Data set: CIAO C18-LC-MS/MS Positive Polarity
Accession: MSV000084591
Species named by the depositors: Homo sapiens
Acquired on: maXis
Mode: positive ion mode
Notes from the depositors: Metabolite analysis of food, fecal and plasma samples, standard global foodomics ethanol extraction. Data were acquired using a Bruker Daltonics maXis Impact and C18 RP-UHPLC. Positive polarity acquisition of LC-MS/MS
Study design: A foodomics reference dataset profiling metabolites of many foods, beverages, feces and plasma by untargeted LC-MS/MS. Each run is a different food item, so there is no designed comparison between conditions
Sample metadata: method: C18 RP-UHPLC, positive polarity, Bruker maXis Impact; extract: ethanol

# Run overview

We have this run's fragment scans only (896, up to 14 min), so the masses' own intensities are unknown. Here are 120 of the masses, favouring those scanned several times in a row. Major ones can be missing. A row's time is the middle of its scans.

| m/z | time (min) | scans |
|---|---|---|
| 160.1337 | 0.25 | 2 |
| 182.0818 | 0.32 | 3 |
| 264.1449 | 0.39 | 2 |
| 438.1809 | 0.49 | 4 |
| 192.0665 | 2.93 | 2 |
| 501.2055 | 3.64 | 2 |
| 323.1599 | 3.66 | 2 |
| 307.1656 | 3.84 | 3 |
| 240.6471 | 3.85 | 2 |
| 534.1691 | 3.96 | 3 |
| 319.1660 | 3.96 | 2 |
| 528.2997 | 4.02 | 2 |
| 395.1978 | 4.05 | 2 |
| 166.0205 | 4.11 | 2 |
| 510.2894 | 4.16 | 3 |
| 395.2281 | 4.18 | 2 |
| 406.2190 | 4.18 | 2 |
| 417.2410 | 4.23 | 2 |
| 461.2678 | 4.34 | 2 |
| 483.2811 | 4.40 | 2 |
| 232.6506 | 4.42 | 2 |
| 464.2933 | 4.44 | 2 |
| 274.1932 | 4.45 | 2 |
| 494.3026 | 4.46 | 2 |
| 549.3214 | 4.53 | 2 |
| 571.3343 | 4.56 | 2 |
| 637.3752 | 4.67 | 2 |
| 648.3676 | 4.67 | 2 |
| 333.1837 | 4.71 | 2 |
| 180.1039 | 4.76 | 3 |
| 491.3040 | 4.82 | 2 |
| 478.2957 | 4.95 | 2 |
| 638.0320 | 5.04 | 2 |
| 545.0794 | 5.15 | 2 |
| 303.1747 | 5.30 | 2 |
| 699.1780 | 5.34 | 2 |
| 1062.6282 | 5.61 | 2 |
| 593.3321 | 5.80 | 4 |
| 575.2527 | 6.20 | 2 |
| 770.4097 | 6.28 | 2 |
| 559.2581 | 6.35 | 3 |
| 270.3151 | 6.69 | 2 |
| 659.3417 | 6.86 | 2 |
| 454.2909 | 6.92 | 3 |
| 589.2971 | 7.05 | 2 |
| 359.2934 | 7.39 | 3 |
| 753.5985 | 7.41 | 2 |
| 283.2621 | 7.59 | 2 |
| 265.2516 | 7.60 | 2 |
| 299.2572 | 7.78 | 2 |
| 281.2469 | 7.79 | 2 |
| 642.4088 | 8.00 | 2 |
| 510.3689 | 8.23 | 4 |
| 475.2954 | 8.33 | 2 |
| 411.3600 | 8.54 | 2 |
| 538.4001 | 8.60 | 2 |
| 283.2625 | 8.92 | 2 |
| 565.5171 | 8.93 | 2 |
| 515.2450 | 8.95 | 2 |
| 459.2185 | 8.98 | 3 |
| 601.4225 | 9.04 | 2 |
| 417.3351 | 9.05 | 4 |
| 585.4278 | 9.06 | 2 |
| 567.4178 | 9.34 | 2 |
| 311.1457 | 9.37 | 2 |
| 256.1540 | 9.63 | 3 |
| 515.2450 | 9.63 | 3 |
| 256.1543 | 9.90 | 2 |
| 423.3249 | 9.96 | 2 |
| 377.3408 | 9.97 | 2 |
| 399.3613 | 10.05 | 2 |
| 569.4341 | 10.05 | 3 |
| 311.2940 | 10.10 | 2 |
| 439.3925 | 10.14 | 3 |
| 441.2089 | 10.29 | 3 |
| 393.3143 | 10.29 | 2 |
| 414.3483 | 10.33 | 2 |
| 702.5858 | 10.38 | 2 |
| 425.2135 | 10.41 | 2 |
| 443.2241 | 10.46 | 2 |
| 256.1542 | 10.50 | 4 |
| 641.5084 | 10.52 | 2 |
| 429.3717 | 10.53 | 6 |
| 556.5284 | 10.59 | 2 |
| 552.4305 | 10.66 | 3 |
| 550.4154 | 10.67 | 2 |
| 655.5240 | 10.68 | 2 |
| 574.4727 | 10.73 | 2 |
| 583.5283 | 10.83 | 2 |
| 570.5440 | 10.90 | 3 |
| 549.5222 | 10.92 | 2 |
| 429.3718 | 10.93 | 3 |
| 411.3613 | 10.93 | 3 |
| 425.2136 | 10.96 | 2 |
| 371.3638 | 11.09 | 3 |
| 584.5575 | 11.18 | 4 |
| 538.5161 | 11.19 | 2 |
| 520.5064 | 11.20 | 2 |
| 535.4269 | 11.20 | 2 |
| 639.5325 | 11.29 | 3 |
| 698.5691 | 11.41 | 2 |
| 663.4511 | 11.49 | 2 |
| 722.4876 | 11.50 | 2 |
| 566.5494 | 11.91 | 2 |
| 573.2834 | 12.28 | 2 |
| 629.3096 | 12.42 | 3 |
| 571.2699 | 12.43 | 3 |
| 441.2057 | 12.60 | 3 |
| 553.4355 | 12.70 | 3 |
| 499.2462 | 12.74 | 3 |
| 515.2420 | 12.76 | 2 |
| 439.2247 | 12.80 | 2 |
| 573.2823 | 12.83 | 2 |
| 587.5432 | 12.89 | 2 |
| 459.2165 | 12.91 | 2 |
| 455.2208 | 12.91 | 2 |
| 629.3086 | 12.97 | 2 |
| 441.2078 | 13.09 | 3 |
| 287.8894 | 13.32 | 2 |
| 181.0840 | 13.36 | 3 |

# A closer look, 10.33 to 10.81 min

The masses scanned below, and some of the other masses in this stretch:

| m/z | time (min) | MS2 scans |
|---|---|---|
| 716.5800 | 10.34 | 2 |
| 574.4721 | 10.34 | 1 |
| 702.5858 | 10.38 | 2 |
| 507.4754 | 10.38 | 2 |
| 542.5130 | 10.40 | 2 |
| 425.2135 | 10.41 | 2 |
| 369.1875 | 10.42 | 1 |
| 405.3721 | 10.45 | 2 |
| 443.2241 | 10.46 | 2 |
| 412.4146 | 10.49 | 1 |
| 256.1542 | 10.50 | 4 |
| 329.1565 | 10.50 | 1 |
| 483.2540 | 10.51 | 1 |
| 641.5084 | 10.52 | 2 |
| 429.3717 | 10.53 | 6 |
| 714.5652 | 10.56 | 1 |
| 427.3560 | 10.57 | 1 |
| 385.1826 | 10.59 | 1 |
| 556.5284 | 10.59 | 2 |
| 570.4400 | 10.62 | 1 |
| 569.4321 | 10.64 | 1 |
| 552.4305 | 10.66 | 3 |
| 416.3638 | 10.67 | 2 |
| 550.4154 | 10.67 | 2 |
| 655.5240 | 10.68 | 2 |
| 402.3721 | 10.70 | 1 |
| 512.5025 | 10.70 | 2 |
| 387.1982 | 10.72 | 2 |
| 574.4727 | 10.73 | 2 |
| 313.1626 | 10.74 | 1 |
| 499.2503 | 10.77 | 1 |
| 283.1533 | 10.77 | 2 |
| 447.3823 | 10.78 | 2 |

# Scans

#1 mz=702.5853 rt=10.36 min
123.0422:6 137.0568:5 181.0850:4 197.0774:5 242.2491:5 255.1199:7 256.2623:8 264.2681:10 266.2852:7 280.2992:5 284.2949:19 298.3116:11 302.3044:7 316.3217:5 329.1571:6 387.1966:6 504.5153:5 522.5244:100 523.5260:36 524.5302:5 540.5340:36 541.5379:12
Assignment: A weak lead: HexCer 34:0;O2, C40H79NO8, [M+H]+.
Peak formulas, by exact mass: m/z 181.0850 C10H13O3+; m/z 242.2491 C15H32NO+; m/z 256.2623 C16H34NO+; m/z 264.2681 C18H34N+; m/z 266.2852 C18H36N+; m/z 280.2992 C19H38N+; m/z 284.2949 C18H38NO+; m/z 298.3116 C19H40NO+; m/z 302.3044 C18H40NO2+; m/z 316.3217 C19H42NO2+; m/z 504.5153 C34H66NO+; m/z 522.5244 C34H68NO2+; m/z 540.5340 C34H70NO3+

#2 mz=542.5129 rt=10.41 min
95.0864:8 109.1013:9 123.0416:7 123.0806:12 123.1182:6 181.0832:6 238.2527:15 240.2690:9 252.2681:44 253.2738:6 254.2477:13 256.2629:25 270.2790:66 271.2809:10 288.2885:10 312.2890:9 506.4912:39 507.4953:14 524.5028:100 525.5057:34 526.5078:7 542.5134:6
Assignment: Likely formula C33H67NO4 ([M+H]+, ion C33H68NO4+). Likely class: Sphingolipids.
Peak formulas, by exact mass: m/z 95.0864 C7H11+; m/z 109.1013 C8H13+; m/z 238.2527 C16H32N+; m/z 240.2690 C16H34N+; m/z 252.2681 C17H34N+; m/z 254.2477 C16H32NO+; m/z 256.2629 C16H34NO+; m/z 270.2790 C17H36NO+; m/z 288.2885 C17H38NO2+; m/z 312.2890 C19H38NO2+; m/z 506.4912 C33H64NO2+ (loss of 2 H2O); m/z 524.5028 C33H66NO3+ (loss of H2O); m/z 542.5134 C33H68NO4+ (precursor)

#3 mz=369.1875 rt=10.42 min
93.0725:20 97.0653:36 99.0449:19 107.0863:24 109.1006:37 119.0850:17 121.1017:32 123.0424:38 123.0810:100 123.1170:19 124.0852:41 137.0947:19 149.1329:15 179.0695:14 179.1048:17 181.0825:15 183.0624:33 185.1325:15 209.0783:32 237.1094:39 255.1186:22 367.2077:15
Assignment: Likely formula C17H30O7 ([M+Na]+, ion C17H30NaO7+). A better scan would help confirm this.
Peak formulas, by exact mass: m/z 97.0653 C6H9O+; m/z 99.0449 C5H7O2+; m/z 107.0863 C8H11+; m/z 109.1006 C8H13+; m/z 119.0850 C9H11+; m/z 121.1017 C9H13+; m/z 123.1170 C9H15+; m/z 137.0947 C7H14NaO+; m/z 149.1329 C11H17+; m/z 179.0695 C10H11O3+; m/z 179.1048 C9H16NaO2+; m/z 181.0825 C8H14NaO3+; m/z 183.0624 C7H12NaO4+; m/z 185.1325 C14H17+; m/z 209.0783 C9H14NaO4+; m/z 237.1094 C11H18NaO4+

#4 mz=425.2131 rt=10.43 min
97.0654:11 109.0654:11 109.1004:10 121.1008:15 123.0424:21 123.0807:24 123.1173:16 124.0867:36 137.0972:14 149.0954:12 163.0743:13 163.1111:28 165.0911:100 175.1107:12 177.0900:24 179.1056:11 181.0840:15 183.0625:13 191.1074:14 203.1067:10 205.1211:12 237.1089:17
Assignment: Likely formula C20H34O8 ([M+Na]+, ion C20H34NaO8+). A better scan would help confirm this.
Peak formulas, by exact mass: m/z 97.0654 C6H9O+; m/z 109.0654 C7H9O+; m/z 109.1004 C8H13+; m/z 121.1008 C9H13+; m/z 123.1173 C9H15+; m/z 149.0954 C10H13O+; m/z 163.1111 C11H15O+; m/z 165.0911 C10H13O2+; m/z 175.1107 C12H15O+; m/z 177.0900 C11H13O2+; m/z 179.1056 C11H15O2+; m/z 181.0840 C8H14NaO3+; m/z 183.0625 C7H12NaO4+; m/z 191.1074 C12H15O2+; m/z 203.1067 C13H15O2+; m/z 237.1089 C11H18NaO4+

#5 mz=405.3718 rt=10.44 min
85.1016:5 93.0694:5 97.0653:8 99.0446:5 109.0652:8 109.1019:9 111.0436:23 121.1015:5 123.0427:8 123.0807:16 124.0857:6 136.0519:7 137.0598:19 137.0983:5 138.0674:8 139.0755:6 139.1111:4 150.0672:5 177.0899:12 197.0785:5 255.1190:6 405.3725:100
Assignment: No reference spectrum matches. Tentative formulas, best first: C27H49O2+, score 0.72. Under C27H49O2+: fragment formulas: 139.1111 C9H15O+, 139.0755 C8H11O2+, 137.0598 C8H9O2+, 121.1015 C9H13+, 111.0436 C6H7O2+, 109.1019 C8H13+, 109.0652 C7H9O+, 99.0446 C5H7O2+, 97.0653 C6H9O+, 93.0694 C7H9+, 85.1016 C6H13+.

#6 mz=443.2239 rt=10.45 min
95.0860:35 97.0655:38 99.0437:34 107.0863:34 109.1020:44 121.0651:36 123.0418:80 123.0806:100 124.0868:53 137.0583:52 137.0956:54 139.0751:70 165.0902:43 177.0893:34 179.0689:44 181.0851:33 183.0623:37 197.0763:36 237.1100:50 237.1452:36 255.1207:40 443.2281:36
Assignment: Tentative composition C20H36NaO9+. A better scan would help confirm this.
Peak formulas, by exact mass: m/z 95.0860 C7H11+; m/z 97.0655 C6H9O+; m/z 99.0437 C5H7O2+; m/z 107.0863 C8H11+; m/z 109.1020 C8H13+; m/z 121.0651 C8H9O+; m/z 137.0583 C6H10NaO2+; m/z 137.0956 C9H13O+; m/z 139.0751 C8H11O2+; m/z 165.0902 C10H13O2+; m/z 177.0893 C9H14NaO2+; m/z 179.0689 C8H12NaO3+; m/z 181.0851 C10H13O3+; m/z 183.0623 C7H12NaO4+; m/z 237.1100 C11H18NaO4+; m/z 237.1452 C12H22NaO3+; m/z 255.1207 C11H20NaO5+; m/z 443.2281 C20H36NaO9+ (precursor)

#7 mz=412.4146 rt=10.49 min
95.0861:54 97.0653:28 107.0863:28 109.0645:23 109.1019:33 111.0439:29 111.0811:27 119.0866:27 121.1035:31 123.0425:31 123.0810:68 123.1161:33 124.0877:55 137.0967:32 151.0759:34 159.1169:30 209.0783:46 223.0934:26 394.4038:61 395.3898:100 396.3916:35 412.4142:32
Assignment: Tentative composition C26H54NO2+.
Peak formulas, by exact mass: m/z 95.0861 C7H11+; m/z 97.0653 C6H9O+; m/z 107.0863 C8H11+; m/z 109.0645 C7H9O+; m/z 109.1019 C8H13+; m/z 111.0811 C7H11O+; m/z 123.1161 C9H15+; m/z 137.0967 C9H13O+; m/z 394.4038 C26H52NO+ (loss of H2O); m/z 395.3898 C26H51O2+ (loss of NH3); m/z 412.4142 C26H54NO2+ (precursor)

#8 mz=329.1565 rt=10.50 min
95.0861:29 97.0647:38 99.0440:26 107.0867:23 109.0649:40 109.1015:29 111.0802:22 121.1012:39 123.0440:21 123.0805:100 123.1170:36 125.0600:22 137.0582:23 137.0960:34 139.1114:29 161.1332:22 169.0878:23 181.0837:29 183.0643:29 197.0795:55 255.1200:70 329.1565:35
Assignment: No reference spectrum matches. No confident formula. Small ions: 161.1332 C12H17+, 125.0600 C7H9O2+, 123.1170 C9H15+, 121.1012 C9H13+, 109.1015 C8H13+, 95.0861 C7H11+.

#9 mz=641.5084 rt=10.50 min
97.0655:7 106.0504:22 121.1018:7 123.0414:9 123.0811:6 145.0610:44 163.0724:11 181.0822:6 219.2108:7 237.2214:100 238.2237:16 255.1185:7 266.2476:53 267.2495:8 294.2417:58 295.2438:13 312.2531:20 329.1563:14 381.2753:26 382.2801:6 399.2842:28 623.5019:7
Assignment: Likely formula C36H68N2O7 ([M+H]+, ion C36H69N2O7+). Likely class: Carboxylic acids and derivatives.
Ranked candidates for C36H68N2O7 [M+H]+: NAGlySer 15:0/16:0, CCCCCCCCCCCCCCC(=O)OC(CCCCCCCC)CCCCCCC(=O)NCC(=O)NC(CO)C(=O)O 23%; CC(C)CCCCCCCCCCCC(=O)OC(CCCCCCCCCCC(C)C)CC(=O)NCC(=O)NC(CO)C(=O)O 18%; Topostin D (D640), CCCCCCCCCCCCCC(CC(=O)NCC(=O)NC(CO)C(=O)O)OC(=O)CCCCCCCCCCCC(C)C 11%; not listed 48%
Peak formulas, by exact mass: m/z 97.0655 C6H9O+; m/z 106.0504 C3H8NO3+; m/z 121.1018 C9H13+; m/z 145.0610 C5H9N2O3+; m/z 181.0822 C5H13N2O5+; m/z 219.2108 C16H27+; m/z 237.2214 C16H29O+; m/z 266.2476 C17H32NO+; m/z 294.2417 C18H32NO2+; m/z 312.2531 C18H34NO3+; m/z 381.2753 C21H37N2O4+; m/z 399.2842 C21H39N2O5+; m/z 623.5019 C36H67N2O6+ (loss of H2O)

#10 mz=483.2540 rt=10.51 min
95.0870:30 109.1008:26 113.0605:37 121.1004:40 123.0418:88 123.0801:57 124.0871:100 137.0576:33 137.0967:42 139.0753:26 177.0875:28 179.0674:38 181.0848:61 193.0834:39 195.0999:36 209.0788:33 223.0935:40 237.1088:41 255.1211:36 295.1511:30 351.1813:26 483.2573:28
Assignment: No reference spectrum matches. No confident formula. Small ions: 137.0967 C9H13O+, 121.1004 C9H13+, 113.0605 C6H9O2+, 109.1008 C8H13+.

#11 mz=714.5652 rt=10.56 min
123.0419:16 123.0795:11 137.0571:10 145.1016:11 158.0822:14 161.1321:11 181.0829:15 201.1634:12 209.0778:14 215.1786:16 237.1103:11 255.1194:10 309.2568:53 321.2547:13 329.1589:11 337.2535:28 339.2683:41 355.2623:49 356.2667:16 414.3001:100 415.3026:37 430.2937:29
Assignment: Likely formula C44H75NO6 ([M+H]+, ion C44H76NO6+).
Ranked candidates for C44H75NO6 [M+H]+: CCCCCCCCCCCCCCCCCC(=O)OC1CCC2(C)C(CCC3C2CC(=O)C2(C)C(C(C)CCC(=O)NCC(=O)O)CCC32)C1 (in silico) 16%; not listed 84%
Peak formulas, by exact mass: m/z 145.1016 C11H13+; m/z 158.0822 C7H12NO3+; m/z 161.1321 C12H17+; m/z 201.1634 C15H21+; m/z 215.1786 C16H23+; m/z 309.2568 C23H33+; m/z 337.2535 C24H33O+; m/z 339.2683 C24H35O+; m/z 355.2623 C24H35O2+; m/z 414.3001 C26H40NO3+; m/z 430.2937 C26H40NO4+

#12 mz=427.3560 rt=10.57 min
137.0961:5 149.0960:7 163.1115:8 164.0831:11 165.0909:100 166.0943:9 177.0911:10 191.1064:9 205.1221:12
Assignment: The ion is C29H47O2+. Likely class: Prenol lipids.
Ranked candidates for C29H46O2 [M+H]+: CC(C)=CCCC(C)=CCCC(C)CCCC1(C)CCc2c(C)c(O)c(C)c(C)c2O1 30%; not listed 70%
Peak formulas, by exact mass: m/z 137.0961 C9H13O+; m/z 149.0960 C10H13O+; m/z 163.1115 C11H15O+; m/z 164.0831 C10H12O2+•; m/z 165.0909 C10H13O2+; m/z 177.0911 C11H13O2+; m/z 191.1064 C12H15O2+; m/z 205.1221 C13H17O2+

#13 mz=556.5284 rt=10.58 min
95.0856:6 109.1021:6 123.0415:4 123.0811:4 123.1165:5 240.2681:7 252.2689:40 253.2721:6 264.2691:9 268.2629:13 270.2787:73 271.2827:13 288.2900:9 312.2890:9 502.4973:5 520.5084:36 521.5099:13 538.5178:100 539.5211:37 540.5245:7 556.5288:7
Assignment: Likely formula C34H69NO4 ([M+H]+, ion C34H70NO4+). Likely class: Sphingolipids.
Peak formulas, by exact mass: m/z 95.0856 C7H11+; m/z 109.1021 C8H13+; m/z 123.1165 C9H15+; m/z 240.2681 C16H34N+; m/z 252.2689 C17H34N+; m/z 264.2691 C18H34N+; m/z 268.2629 C17H34NO+; m/z 270.2787 C17H36NO+; m/z 288.2900 C17H38NO2+; m/z 312.2890 C19H38NO2+; m/z 502.4973 C34H64NO+ (loss of 3 H2O); m/z 520.5084 C34H66NO2+ (loss of 2 H2O); m/z 538.5178 C34H68NO3+ (loss of H2O); m/z 556.5288 C34H70NO4+ (precursor)

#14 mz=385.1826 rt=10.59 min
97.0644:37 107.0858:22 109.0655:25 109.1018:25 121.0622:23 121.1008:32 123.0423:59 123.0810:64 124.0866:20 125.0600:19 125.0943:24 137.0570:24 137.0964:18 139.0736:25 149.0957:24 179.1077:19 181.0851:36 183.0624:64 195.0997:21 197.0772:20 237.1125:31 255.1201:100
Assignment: Tentative composition C17H30NaO8+. Another ion of the same compound would help confirm this.
Peak formulas, by exact mass: m/z 97.0644 C6H9O+; m/z 107.0858 C8H11+; m/z 109.0655 C7H9O+; m/z 109.1018 C8H13+; m/z 121.0622 C6H10NaO+; m/z 121.1008 C9H13+; m/z 125.0600 C7H9O2+; m/z 125.0943 C6H14NaO+; m/z 137.0570 C6H10NaO2+; m/z 137.0964 C9H13O+; m/z 139.0736 C6H12NaO2+; m/z 149.0957 C10H13O+; m/z 179.1077 C11H15O2+; m/z 181.0851 C10H13O3+; m/z 183.0624 C7H12NaO4+; m/z 195.0997 C9H16NaO3+; m/z 197.0772 C8H14NaO4+; m/z 255.1201 C11H20NaO5+

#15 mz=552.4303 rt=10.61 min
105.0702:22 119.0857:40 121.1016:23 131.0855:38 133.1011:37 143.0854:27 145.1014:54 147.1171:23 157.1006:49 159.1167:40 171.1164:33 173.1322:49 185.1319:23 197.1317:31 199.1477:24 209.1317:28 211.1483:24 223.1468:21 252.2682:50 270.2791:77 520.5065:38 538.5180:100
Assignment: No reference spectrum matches. No confident formula. Small ions: 173.1322 C13H17+, 171.1164 C13H15+, 159.1167 C12H15+, 157.1006 C12H13+, 147.1171 C11H15+, 145.1014 C11H13+, 143.0854 C11H11+, 133.1011 C10H13+, 131.0855 C10H11+, 121.1016 C9H13+, 119.0857 C9H11+, 105.0702 C8H9+.

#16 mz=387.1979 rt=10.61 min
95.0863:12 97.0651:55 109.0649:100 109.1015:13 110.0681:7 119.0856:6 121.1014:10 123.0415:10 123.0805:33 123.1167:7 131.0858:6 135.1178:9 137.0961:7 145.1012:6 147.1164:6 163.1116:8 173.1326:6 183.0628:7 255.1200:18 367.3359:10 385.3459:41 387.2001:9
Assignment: Tentative composition C17H32NaO8+. A better scan would help confirm this.
Peak formulas, by exact mass: m/z 95.0863 C7H11+; m/z 97.0651 C6H9O+; m/z 109.0649 C7H9O+; m/z 109.1015 C8H13+; m/z 119.0856 C9H11+; m/z 121.1014 C9H13+; m/z 123.1167 C9H15+; m/z 131.0858 C10H11+; m/z 135.1178 C10H15+; m/z 137.0961 C9H13O+; m/z 145.1012 C11H13+; m/z 147.1164 C11H15+; m/z 163.1116 C11H15O+; m/z 173.1326 C13H17+; m/z 183.0628 C7H12NaO4+; m/z 255.1200 C11H20NaO5+; m/z 387.2001 C17H32NaO8+ (precursor)

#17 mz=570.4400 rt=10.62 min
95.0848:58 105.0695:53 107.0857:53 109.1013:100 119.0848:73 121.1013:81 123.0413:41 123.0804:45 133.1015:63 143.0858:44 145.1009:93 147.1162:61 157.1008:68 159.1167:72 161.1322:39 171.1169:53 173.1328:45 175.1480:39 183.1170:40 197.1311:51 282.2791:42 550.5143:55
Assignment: Likely formula C40H56O2 ([M+H]+, ion C40H57O2+). What was isolated is the M+1 isotope of that ion.

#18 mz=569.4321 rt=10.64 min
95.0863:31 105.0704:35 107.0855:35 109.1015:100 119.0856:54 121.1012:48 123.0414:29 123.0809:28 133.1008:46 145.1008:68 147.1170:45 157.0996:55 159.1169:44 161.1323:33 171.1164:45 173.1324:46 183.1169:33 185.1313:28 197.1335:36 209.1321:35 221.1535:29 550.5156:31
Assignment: Likely formula C40H56O2 ([M+H]+, ion C40H57O2+). Likely class: Prenol lipids.
Ranked candidates for C40H56O2 [M+H]+: Zeaxanthin, CC(C=CC=C(C)C=CC1=C(C)CC(O)CC1(C)C)=CC=CC=C(C)C=CC=C(C)C=CC1=C(C)CC(O)CC1(C)C 10%; not listed 90%
Peak formulas, by exact mass: m/z 95.0863 C7H11+; m/z 105.0704 C8H9+; m/z 107.0855 C8H11+; m/z 109.1015 C8H13+; m/z 119.0856 C9H11+; m/z 121.1012 C9H13+; m/z 133.1008 C10H13+; m/z 145.1008 C11H13+; m/z 147.1170 C11H15+; m/z 159.1169 C12H15+; m/z 161.1323 C12H17+; m/z 171.1164 C13H15+; m/z 173.1324 C13H17+; m/z 183.1169 C14H15+; m/z 185.1313 C14H17+; m/z 197.1335 C15H17+; m/z 209.1321 C16H17+; m/z 221.1535 C14H21O2+

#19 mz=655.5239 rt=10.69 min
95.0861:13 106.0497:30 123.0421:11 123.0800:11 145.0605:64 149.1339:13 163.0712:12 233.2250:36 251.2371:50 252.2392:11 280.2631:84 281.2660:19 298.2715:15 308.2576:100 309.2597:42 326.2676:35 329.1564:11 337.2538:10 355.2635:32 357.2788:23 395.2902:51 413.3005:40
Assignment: Likely formula C37H70N2O7 ([M+H]+, ion C37H71N2O7+). Likely class: Carboxylic acids and derivatives.
Ranked candidates for C37H70N2O7 [M+H]+: CC(C)CCCCCCCCCCCC(=O)OC(CCCCCCCCCCCC(C)C)CC(=O)NCC(=O)NC(CO)C(=O)O 49%; NAGlySer 15:0/17:0, CCCCCCCCCCCCCCC(=O)OC(CCCCCCCC)CCCCCCCC(=O)NCC(=O)NC(CO)C(=O)O 5%; not listed 46%
Peak formulas, by exact mass: m/z 95.0861 C7H11+; m/z 106.0497 C3H8NO3+; m/z 145.0605 C5H9N2O3+; m/z 163.0712 C5H11N2O4+; m/z 233.2250 C17H29+; m/z 251.2371 C17H31O+; m/z 280.2631 C18H34NO+; m/z 308.2576 C19H34NO2+; m/z 326.2676 C19H36NO3+; m/z 337.2538 C24H33O+; m/z 355.2635 C24H35O2+; m/z 357.2788 C24H37O2+; m/z 395.2902 C22H39N2O4+; m/z 413.3005 C22H41N2O5+

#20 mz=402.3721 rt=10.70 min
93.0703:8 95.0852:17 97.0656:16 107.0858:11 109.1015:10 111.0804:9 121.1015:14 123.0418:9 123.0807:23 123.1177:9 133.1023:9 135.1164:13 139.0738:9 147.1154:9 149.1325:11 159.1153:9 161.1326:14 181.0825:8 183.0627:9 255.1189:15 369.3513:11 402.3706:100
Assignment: The ion is C27H48NO+. Likely class: Steroids and steroid derivatives. A better scan would help confirm this.
Peak formulas, by exact mass: m/z 93.0703 C7H9+; m/z 95.0852 C7H11+; m/z 97.0656 C6H9O+; m/z 107.0858 C8H11+; m/z 109.1015 C8H13+; m/z 111.0804 C7H11O+; m/z 121.1015 C9H13+; m/z 123.1177 C9H15+; m/z 135.1164 C10H15+; m/z 149.1325 C11H17+; m/z 161.1326 C12H17+; m/z 402.3706 C27H48NO+ (precursor)

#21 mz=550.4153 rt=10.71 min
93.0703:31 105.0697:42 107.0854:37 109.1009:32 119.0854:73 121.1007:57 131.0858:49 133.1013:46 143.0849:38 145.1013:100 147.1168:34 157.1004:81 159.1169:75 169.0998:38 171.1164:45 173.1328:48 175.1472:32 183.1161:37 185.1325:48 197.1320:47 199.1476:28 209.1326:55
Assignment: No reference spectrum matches. No confident formula. Small ions: 173.1328 C13H17+, 171.1164 C13H15+, 159.1169 C12H15+, 157.1004 C12H13+, 147.1168 C11H15+, 145.1013 C11H13+, 143.0849 C11H11+, 133.1013 C10H13+, 131.0858 C10H11+, 121.1007 C9H13+, 119.0854 C9H11+, 109.1009 C8H13+, 107.0854 C8H11+, 105.0697 C8H9+, 93.0703 C7H9+.

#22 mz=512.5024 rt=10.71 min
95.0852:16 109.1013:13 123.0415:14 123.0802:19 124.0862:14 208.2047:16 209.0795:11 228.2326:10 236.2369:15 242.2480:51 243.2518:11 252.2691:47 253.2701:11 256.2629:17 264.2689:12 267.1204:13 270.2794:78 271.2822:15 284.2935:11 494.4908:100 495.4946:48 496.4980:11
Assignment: Likely formula C32H65NO3 ([M+H]+, ion C32H66NO3+). Likely class: Sphingolipids.
Peak formulas, by exact mass: m/z 95.0852 C7H11+; m/z 109.1013 C8H13+; m/z 208.2047 C14H26N+; m/z 228.2326 C14H30NO+; m/z 236.2369 C16H30N+; m/z 242.2480 C15H32NO+; m/z 252.2691 C17H34N+; m/z 256.2629 C16H34NO+; m/z 264.2689 C18H34N+; m/z 270.2794 C17H36NO+; m/z 284.2935 C18H38NO+; m/z 494.4908 C32H64NO2+ (loss of H2O)

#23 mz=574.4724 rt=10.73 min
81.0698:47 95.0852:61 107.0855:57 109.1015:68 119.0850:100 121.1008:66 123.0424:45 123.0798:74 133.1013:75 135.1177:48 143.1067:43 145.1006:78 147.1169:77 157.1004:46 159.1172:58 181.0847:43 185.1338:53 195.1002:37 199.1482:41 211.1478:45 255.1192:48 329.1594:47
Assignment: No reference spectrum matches. No confident formula. Small ions: 159.1172 C12H15+, 157.1004 C12H13+, 147.1169 C11H15+, 145.1006 C11H13+, 135.1177 C10H15+, 133.1013 C10H13+, 121.1008 C9H13+, 119.0850 C9H11+, 109.1015 C8H13+, 107.0855 C8H11+, 95.0852 C7H11+, 81.0698 C6H9+.

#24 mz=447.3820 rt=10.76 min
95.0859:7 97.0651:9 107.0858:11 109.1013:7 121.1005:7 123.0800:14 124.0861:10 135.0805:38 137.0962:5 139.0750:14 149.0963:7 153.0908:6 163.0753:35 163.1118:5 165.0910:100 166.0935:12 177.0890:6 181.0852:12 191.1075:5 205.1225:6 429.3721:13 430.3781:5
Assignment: The ion is C29H51O3+. Likely class: Prenol lipids.
Peak formulas, by exact mass: m/z 95.0859 C7H11+; m/z 97.0651 C6H9O+; m/z 107.0858 C8H11+; m/z 109.1013 C8H13+; m/z 121.1005 C9H13+; m/z 135.0805 C9H11O+; m/z 137.0962 C9H13O+; m/z 139.0750 C8H11O2+; m/z 149.0963 C10H13O+; m/z 153.0908 C9H13O2+; m/z 163.0753 C10H11O2+; m/z 163.1118 C11H15O+; m/z 165.0910 C10H13O2+; m/z 181.0852 C10H13O3+; m/z 191.1075 C12H15O2+; m/z 205.1225 C13H17O2+; m/z 429.3721 C29H49O2+ (loss of H2O)

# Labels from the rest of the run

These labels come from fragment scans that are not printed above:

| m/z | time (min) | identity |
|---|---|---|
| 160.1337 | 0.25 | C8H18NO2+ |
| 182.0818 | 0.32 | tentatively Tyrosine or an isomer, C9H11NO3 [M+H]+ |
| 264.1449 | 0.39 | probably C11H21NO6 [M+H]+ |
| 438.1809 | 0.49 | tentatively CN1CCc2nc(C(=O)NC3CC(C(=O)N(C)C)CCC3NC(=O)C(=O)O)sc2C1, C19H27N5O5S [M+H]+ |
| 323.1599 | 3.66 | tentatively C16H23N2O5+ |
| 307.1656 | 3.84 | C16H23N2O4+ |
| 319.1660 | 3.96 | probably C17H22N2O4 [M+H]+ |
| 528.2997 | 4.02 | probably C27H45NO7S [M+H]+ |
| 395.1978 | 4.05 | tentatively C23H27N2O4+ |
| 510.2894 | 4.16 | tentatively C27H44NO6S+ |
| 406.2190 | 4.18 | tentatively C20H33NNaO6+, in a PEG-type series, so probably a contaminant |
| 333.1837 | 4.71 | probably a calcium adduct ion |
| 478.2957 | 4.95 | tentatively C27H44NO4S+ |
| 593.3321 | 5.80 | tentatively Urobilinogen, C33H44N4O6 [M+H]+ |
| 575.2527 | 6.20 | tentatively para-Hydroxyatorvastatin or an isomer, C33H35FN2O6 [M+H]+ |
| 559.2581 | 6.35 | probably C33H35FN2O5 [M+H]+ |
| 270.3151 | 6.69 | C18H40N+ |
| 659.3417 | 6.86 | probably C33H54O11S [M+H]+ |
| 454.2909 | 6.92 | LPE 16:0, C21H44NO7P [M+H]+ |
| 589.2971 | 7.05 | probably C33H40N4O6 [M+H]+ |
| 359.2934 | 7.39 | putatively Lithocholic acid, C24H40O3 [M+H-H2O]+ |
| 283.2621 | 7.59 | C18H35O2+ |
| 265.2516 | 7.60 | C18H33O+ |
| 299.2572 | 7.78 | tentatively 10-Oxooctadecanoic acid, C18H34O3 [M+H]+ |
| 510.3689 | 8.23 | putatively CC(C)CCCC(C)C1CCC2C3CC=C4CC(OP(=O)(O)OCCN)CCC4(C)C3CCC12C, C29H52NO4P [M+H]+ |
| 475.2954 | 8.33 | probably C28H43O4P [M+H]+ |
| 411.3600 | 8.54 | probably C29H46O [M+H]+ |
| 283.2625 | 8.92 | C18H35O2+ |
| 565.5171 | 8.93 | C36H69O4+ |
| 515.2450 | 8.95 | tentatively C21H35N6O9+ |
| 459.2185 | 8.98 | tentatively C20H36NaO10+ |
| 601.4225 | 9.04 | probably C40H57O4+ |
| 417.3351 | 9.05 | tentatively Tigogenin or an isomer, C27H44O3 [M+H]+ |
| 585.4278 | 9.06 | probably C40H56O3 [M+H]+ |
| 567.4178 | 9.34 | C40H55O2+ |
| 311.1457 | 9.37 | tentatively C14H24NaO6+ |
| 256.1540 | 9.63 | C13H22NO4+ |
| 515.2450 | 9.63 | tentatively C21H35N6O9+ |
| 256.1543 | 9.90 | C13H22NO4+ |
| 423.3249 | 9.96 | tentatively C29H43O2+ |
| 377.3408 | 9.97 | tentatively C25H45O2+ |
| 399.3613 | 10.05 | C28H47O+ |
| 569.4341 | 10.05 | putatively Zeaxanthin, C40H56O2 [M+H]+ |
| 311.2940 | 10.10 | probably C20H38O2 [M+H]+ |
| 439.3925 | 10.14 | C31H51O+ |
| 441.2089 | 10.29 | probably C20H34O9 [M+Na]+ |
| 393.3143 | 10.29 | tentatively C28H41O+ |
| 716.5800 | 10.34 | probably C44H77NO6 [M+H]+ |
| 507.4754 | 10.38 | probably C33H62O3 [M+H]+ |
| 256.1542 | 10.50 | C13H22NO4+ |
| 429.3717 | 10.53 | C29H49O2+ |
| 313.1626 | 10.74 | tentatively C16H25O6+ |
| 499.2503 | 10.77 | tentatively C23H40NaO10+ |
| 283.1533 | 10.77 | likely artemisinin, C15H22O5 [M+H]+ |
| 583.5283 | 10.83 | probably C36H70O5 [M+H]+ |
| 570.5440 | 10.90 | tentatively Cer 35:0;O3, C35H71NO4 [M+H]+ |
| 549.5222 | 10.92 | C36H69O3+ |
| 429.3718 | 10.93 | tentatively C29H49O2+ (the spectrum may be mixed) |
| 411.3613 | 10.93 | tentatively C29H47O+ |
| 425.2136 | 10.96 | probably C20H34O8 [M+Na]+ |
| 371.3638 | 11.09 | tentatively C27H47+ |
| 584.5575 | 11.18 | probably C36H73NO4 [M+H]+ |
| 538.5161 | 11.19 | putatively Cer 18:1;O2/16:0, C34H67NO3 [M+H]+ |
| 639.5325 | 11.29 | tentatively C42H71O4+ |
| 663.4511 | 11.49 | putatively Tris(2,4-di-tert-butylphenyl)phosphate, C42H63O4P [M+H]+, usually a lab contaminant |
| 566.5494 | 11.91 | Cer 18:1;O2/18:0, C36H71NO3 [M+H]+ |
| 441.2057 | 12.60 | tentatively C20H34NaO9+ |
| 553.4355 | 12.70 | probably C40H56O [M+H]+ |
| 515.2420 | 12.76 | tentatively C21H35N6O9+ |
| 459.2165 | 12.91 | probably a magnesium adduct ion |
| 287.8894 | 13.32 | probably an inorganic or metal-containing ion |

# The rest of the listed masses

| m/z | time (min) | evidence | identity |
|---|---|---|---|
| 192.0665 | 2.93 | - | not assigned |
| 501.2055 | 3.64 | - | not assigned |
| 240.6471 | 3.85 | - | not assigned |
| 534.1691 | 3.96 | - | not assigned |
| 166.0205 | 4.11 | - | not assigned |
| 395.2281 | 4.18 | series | probably a PEG-type polymer or detergent, one of a series 44.026 Da apart in neutral mass |
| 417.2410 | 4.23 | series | probably a PEG-type polymer or detergent, one of a series 44.026 Da apart in neutral mass |
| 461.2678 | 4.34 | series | probably a PEG-type polymer or detergent, one of a series 44.026 Da apart in neutral mass |
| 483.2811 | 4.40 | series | probably a PEG-type polymer or detergent, one of a series 44.026 Da apart in neutral mass |
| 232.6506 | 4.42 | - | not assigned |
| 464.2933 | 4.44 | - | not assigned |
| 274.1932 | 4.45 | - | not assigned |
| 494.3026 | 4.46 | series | probably a PEG-type polymer or detergent, one of a series 44.026 Da apart in neutral mass |
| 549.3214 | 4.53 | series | probably a PEG-type polymer or detergent, one of a series 44.026 Da apart in neutral mass |
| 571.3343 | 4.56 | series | probably a PEG-type polymer or detergent, one of a series 44.026 Da apart in neutral mass |
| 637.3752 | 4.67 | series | probably a PEG-type polymer or detergent, one of a series 44.026 Da apart in neutral mass |
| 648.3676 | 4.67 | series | probably a PEG-type polymer or detergent, one of a series 44.026 Da apart in neutral mass |
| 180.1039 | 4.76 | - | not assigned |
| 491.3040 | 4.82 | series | probably a PEG-type polymer or detergent, one of a series 44.026 Da apart in neutral mass |
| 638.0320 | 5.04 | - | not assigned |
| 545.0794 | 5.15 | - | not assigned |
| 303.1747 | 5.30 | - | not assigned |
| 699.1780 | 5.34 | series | probably a PEG-type polymer or detergent, one of a series 44.026 Da apart in neutral mass |
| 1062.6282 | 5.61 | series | probably a PEG-type polymer or detergent, one of a series 44.026 Da apart in neutral mass |
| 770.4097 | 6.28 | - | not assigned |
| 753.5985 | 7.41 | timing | probably [2M+H]+ of the molecule that gives 359.2934 (putatively Lithocholic acid) |
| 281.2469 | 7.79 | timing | probably [M+H-H2O]+ of the molecule that gives 299.2572 (tentatively 10-Oxooctadecanoic acid) |
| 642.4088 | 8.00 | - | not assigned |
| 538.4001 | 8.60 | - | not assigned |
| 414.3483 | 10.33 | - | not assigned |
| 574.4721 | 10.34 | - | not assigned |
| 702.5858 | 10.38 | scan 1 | tentatively HexCer 34:0;O2, C40H79NO8 [M+H]+ |
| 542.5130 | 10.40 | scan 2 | probably C33H67NO4 [M+H]+ |
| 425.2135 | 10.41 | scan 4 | probably C20H34O8 [M+Na]+ |
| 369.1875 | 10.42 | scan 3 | probably C17H30O7 [M+Na]+ |
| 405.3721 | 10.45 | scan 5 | not assigned |
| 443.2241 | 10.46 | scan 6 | tentatively C20H36NaO9+ |
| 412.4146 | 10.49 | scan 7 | tentatively C26H54NO2+ |
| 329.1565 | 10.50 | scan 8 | not assigned |
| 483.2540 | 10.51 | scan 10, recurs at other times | not assigned (perhaps background, or a peak's tail) |
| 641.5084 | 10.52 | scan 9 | probably C36H68N2O7 [M+H]+ |
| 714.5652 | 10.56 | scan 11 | probably C44H75NO6 [M+H]+ |
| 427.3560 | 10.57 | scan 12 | C29H47O2+ |
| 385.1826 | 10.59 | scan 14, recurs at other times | tentatively C17H30NaO8+ (perhaps background, or a peak's tail) |
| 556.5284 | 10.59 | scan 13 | probably C34H69NO4 [M+H]+ |
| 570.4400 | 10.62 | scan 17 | perhaps an isotope peak of C40H57O2+ |
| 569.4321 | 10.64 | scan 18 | probably C40H56O2 [M+H]+ |
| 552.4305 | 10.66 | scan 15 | not assigned |
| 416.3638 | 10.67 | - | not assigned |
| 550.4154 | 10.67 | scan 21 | not assigned |
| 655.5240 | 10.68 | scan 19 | probably C37H70N2O7 [M+H]+ |
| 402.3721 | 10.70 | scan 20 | probably C27H48NO+ |
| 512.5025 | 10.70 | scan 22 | probably C32H65NO3 [M+H]+ |
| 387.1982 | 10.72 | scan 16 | tentatively C17H32NaO8+ |
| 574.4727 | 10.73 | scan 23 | not assigned |
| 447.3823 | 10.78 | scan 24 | C29H51O3+ |
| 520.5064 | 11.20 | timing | probably [M+H-H2O]+ of the molecule that gives 538.5161 (putatively Cer 18:1;O2/16:0) |
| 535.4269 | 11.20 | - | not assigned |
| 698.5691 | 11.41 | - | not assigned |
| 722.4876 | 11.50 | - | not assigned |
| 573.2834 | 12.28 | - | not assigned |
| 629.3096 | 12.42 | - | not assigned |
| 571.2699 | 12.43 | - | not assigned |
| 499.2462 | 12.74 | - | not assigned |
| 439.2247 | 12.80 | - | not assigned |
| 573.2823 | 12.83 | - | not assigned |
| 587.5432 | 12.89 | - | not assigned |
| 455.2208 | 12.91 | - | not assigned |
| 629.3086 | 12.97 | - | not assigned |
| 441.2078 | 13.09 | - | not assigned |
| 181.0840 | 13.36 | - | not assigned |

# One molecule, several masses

- At 7.39 min, 2 masses probably come from one molecule, putatively Lithocholic acid (C24H40O3): 359.2934 [M+H-H2O]+ and 753.5985 [2M+H]+.
- At 7.78 min, 2 masses probably come from one molecule, tentatively 10-Oxooctadecanoic acid (C18H34O3): 299.2572 [M+H]+ and 281.2469 [M+H-H2O]+.
- At 11.19 min, 2 masses probably come from one molecule, putatively Cer 18:1;O2/16:0 (C34H67NO3): 538.5161 [M+H]+ and 520.5064 [M+H-H2O]+.